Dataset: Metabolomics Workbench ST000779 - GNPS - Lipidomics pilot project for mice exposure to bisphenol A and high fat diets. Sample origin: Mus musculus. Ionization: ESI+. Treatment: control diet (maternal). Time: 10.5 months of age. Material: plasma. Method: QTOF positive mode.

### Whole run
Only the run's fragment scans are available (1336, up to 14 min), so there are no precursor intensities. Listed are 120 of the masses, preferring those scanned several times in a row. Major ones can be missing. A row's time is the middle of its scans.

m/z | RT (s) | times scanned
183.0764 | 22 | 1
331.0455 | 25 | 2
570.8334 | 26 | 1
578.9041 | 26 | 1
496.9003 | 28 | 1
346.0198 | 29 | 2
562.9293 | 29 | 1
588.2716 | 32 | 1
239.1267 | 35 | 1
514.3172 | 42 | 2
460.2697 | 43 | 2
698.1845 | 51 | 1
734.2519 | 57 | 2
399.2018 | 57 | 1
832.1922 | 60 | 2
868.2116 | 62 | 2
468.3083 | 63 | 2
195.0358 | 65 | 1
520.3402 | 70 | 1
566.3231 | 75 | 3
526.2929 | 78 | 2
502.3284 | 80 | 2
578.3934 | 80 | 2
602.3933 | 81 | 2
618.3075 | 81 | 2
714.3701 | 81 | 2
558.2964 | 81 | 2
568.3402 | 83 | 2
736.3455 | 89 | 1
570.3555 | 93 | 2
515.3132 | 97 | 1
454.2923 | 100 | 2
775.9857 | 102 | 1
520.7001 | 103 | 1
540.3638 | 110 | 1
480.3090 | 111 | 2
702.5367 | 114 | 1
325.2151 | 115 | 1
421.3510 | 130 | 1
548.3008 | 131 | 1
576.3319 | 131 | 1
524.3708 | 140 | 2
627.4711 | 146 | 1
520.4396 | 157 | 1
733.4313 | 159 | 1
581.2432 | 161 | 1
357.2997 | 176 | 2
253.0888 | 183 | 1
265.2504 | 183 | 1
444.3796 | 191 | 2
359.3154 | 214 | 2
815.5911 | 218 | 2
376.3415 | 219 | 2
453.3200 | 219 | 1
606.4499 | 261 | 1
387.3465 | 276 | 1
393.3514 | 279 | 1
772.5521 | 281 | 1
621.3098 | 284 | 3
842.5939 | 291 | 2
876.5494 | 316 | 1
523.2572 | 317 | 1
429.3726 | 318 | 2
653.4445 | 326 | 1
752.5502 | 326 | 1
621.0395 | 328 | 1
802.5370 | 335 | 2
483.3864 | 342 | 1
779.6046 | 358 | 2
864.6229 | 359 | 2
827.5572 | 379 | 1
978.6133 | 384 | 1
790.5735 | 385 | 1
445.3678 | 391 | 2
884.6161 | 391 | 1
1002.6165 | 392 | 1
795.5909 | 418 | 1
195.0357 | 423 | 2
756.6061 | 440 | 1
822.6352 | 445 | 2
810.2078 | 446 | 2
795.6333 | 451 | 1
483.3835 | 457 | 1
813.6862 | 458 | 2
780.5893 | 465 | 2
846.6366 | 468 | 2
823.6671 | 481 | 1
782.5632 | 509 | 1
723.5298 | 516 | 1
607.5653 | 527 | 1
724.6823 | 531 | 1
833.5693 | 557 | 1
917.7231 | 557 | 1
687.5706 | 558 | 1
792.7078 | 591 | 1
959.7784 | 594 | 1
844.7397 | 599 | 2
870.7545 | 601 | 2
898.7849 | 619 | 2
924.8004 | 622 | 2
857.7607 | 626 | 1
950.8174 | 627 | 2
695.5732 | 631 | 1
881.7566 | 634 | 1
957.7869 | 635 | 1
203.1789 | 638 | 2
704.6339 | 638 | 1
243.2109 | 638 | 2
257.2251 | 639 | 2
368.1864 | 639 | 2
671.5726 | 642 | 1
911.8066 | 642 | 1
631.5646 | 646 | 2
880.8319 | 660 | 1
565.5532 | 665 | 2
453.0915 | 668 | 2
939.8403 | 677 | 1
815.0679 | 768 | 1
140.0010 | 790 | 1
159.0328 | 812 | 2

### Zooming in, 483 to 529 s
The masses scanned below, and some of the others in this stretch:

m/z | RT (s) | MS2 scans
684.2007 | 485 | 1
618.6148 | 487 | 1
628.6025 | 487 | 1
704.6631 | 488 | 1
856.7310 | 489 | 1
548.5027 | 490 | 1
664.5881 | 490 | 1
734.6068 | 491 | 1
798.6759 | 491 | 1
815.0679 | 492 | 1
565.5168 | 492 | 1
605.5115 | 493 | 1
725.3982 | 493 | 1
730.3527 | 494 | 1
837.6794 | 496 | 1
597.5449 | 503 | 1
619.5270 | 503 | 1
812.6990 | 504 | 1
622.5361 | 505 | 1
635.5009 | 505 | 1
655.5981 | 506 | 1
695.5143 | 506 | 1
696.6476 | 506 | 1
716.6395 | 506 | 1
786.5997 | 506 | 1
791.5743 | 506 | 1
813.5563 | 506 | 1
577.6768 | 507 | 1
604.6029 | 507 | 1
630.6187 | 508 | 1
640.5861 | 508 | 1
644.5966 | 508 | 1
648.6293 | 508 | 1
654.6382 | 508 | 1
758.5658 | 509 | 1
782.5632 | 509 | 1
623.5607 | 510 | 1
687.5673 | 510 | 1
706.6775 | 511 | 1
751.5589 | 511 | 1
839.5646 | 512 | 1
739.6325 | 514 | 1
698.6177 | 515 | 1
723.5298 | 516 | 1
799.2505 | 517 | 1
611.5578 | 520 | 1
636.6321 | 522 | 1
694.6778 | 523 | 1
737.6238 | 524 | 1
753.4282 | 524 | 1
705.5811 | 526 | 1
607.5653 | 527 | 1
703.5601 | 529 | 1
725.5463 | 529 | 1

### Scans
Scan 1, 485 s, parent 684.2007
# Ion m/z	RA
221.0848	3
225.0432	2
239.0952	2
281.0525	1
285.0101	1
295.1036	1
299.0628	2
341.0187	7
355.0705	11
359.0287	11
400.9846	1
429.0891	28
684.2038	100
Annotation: Likely siloxane background ion.

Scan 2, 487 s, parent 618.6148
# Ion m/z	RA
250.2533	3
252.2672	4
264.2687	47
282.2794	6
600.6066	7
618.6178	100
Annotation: Assigned product ions: 600.6066 C41H78NO+, 282.2794 C18H36NO+, 264.2687 C18H34N+, 250.2533 C17H32N+. Ion formula C41H80NO2+; adduct and structure open.

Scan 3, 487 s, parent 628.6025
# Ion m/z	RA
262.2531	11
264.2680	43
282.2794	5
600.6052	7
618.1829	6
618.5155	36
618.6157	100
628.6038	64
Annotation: Ion formula C42H78NO2+; adduct and structure open. This scan alone may not settle the call. Much of the strong signal is not assigned to this ion.

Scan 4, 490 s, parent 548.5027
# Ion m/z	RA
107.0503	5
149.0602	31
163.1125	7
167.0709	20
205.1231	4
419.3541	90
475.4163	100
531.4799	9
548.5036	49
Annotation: Assigned product ions: 475.4163 C31H55O3+, 419.3541 C27H47O3+. Ion formula C35H66NO3+; adduct and structure open. Class: Fatty Acyls.

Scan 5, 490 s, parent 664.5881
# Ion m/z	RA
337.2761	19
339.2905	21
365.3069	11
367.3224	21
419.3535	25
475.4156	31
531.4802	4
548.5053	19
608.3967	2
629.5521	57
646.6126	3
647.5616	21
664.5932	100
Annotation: Peaks explained: 629.5521 C41H73O4+, 475.4156 C31H55O3+, 419.3535 C27H47O3+, 339.2905 C21H39O3+. Ion formula C41H78NO5+; adduct and structure open.

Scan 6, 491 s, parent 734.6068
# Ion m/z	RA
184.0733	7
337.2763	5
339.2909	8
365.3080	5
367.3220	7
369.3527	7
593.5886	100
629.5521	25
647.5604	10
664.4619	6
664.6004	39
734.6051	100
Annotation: Losses from the precursor: C2H8NO4P to 593.5886. Fragments: 664.6004 C38H83NO5P+, 593.5886 C39H77O3+. Ion formula probably C41H85NO7P+. Class: Glycerophospholipids.

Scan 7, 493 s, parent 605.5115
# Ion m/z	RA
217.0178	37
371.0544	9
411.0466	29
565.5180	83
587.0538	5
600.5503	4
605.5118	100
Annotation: Ion formula probably C36H70NaO5+.

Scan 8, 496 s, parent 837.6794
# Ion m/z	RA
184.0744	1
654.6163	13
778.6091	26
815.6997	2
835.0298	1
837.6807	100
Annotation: Losses from the precursor: C3H9N to 778.6091. Likely formula C47H95N2O6P ([M+Na]+, ion C47H95N2NaO6P+).

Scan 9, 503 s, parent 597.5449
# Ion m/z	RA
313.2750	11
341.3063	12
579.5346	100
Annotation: Losses from the precursor: H2O to 579.5346. Fragments: 579.5346 C37H71O4+, 341.3063 C21H41O3+, 313.2750 C19H37O3+. Ion formula probably C37H73O5+.

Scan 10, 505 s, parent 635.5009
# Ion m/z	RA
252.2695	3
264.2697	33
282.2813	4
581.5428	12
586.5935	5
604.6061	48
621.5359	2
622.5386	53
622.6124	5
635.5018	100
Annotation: Ion formula C37H72KO5+; adduct and structure open. Another ion of the same compound would help confirm this. Much of the strong signal is not assigned to this ion.

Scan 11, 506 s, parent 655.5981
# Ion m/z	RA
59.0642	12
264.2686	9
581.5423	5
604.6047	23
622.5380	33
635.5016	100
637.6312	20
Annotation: Ion formula probably C42H80NaO3+. Another ion of the same compound would help confirm this. Much of the strong signal is not assigned to this ion.

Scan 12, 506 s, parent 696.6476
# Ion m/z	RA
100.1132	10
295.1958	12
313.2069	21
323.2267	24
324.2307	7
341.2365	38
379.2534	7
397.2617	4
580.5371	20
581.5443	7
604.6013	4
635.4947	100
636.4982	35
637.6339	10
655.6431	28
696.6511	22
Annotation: Ion formula probably C43H86NO5+. This scan alone may not settle the call.

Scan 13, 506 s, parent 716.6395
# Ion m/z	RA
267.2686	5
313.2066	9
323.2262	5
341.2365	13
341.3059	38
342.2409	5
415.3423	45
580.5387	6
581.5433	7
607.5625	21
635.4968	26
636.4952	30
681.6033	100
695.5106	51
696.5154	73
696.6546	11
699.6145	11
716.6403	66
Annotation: Losses from the precursor: NH3 to 699.6145, H2O + NH3 to 681.6033. Peaks explained: 699.6145 C42H83O7+, 681.6033 C42H81O6+, 415.3423 C24H47O5+, 341.3059 C21H41O3+. [M+NH4]+ of C42H82O7; a weak lead is CCCCCCCCCCCCCCCCCC(=O)OC(CO)COCC(CO)OC(=O)CCCCCCCCCCCCCCCCC or something close to it.

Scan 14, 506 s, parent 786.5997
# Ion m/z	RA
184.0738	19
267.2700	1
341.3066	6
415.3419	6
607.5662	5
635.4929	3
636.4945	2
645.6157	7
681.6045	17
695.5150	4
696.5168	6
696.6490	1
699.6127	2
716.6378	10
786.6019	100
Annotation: Assigned product ions: 607.5662 C39H75O4+, 415.3419 C24H47O5+, 341.3066 C21H41O3+, 184.0738 C5H15NO4P+. Level 3: PC 36:2 | C44H84NO8P | [M+H]+.

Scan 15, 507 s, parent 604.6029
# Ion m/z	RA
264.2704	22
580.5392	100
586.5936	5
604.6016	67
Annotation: Peaks explained: 586.5936 C40H76NO+, 264.2704 C18H34N+. Ion formula probably C40H78NO2+. Much of the strong signal is not assigned to this ion.

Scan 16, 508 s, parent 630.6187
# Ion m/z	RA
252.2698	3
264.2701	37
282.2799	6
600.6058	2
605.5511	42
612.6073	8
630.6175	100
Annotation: Fragments: 612.6073 C42H78NO+, 282.2799 C18H36NO+, 264.2701 C18H34N+. Ion formula C42H80NO2+; adduct and structure open.

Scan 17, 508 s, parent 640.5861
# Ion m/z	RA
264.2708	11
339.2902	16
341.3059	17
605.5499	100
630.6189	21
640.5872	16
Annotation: Assigned ions: 605.5499 C39H73O4+, 341.3059 C21H41O3+, 339.2902 C21H39O3+, 264.2708 C18H34N+. Likely formula C39H74O5 ([M+NH4]+, ion C39H78NO5+).

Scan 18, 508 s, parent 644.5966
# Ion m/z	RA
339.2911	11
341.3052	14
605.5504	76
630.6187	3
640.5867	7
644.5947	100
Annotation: Assigned product ions: 341.3052 C21H41O3+, 339.2911 C21H39O3+. Ion formula probably C40H79NNaO3+.

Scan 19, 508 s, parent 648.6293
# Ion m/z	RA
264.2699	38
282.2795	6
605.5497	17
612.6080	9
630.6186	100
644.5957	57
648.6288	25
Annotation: Peaks explained: 630.6186 C42H80NO2+, 612.6080 C42H78NO+, 282.2795 C18H36NO+, 264.2699 C18H34N+. Lipid: Cer 18:1;O2/24:1 (C42H81NO3, [M+H]+).

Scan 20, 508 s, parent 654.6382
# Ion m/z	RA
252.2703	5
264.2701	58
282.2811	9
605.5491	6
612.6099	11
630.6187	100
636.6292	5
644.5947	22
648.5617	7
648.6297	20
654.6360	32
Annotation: Assigned product ions: 636.6292 C41H82NO3+, 282.2811 C18H36NO+, 264.2701 C18H34N+, 252.2703 C17H34N+. Ion formula probably C41H84NO4+. Much of the strong signal is not assigned to this ion.

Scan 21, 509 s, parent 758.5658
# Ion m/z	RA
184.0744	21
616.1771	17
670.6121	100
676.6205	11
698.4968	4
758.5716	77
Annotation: Ion formula probably C42H81NO8P+. This scan alone may not settle the call. Much of the strong signal is not assigned to this ion.

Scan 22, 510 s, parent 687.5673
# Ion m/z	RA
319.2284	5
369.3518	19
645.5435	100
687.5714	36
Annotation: Ion formula probably C47H75O3+. This scan alone may not settle the call. Much of the strong signal is not assigned to this ion.

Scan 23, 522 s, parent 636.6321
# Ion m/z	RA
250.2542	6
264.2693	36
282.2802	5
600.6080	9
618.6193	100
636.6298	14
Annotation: Assigned product ions: 618.6193 C41H80NO2+, 600.6080 C41H78NO+, 282.2802 C18H36NO+, 264.2693 C18H34N+, 250.2542 C17H32N+. [M+H]+ of Cer 18:1;O2/23:0, C41H81NO3 (rule-based lipid annotation).

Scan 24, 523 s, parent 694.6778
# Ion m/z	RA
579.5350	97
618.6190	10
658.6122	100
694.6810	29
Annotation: Likely inorganic or metal-containing ion.

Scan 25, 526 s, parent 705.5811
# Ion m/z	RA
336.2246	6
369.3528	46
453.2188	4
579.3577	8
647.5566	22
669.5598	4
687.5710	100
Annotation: Losses from the precursor: H2O to 687.5710. Fragments: 687.5710 C47H75O3+, 369.3528 C27H45+. Ion formula probably C47H77O4+.

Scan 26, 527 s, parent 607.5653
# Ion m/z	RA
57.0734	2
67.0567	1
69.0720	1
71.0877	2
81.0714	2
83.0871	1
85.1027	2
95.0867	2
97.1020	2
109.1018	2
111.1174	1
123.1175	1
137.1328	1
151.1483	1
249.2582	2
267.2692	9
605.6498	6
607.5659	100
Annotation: Fragment formulas: 267.2692 C18H35O+, 249.2582 C18H33+, 123.1175 C9H15+, 109.1018 C8H13+, 97.1020 C7H13+, 95.0867 C7H11+. Ion formula C39H75O4+; adduct and structure open.

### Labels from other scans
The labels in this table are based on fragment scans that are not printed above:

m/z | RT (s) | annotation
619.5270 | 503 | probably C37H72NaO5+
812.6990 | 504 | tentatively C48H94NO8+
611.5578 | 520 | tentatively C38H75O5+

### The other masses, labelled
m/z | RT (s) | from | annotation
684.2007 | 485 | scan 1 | probably a siloxane background ion
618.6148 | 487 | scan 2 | C41H80NO2+
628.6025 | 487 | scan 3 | probably C42H78NO2+ (the spectrum may be mixed)
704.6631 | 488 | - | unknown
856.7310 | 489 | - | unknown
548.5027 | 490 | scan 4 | C35H66NO3+
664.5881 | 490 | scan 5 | C41H78NO5+
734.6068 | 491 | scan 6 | tentatively C41H85NO7P+
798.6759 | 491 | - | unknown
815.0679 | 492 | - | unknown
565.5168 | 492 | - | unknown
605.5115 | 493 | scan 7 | tentatively C36H70NaO5+
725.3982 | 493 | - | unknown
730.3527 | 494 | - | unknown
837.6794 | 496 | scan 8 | probably C47H95N2O6P [M+Na]+
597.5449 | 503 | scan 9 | tentatively C37H73O5+
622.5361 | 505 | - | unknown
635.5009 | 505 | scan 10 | probably C37H72KO5+ (the spectrum may be mixed)
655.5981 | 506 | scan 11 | tentatively C42H80NaO3+ (the spectrum may be mixed)
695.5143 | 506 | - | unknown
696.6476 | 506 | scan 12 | tentatively C43H86NO5+
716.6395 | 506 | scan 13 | tentatively CCCCCCCCCCCCCCCCCC(=O)OC(CO)COCC(CO)OC(=O)CCCCCCCCCCCCCCCCC or an isomer, C42H82O7 [M+NH4]+
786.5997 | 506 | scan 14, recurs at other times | PC 36:2, C44H84NO8P [M+H]+ (perhaps background, or a peak's tail)
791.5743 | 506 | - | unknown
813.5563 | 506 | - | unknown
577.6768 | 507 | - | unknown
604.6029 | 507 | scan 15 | tentatively C40H78NO2+ (the spectrum may be mixed)
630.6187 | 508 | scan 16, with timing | probably [M+H-H2O]+ of the molecule that gives 648.6293 (Cer 18:1;O2/24:1)
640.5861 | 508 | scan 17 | probably C39H74O5 [M+NH4]+
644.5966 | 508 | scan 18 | tentatively C40H79NNaO3+
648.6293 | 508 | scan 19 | Cer 18:1;O2/24:1, C42H81NO3 [M+H]+
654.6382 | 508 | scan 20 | tentatively C41H84NO4+ (the spectrum may be mixed)
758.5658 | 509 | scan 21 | tentatively C42H81NO8P+ (the spectrum may be mixed)
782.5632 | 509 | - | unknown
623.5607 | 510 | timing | probably [M+H]+ of the molecule that gives 640.5861 (C39H74O5)
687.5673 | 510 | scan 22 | tentatively C47H75O3+ (the spectrum may be mixed)
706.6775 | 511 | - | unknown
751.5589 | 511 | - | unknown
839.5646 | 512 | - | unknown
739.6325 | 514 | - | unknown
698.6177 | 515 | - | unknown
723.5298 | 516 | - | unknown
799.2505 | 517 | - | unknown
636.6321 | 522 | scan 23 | Cer 18:1;O2/23:0, C41H81NO3 [M+H]+
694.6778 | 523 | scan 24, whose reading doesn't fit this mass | unknown
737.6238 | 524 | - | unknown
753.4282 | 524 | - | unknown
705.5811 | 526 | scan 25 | tentatively C47H77O4+
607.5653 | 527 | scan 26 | C39H75O4+
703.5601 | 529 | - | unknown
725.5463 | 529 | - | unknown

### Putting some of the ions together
- At 508 s, 2 masses probably come from one molecule, C39H74O5: 640.5861 [M+NH4]+ and 623.5607 [M+H]+.
- At 508 s, 2 masses probably come from one molecule, Cer 18:1;O2/24:1 (C42H81NO3): 648.6293 [M+H]+ and 630.6187 [M+H-H2O]+.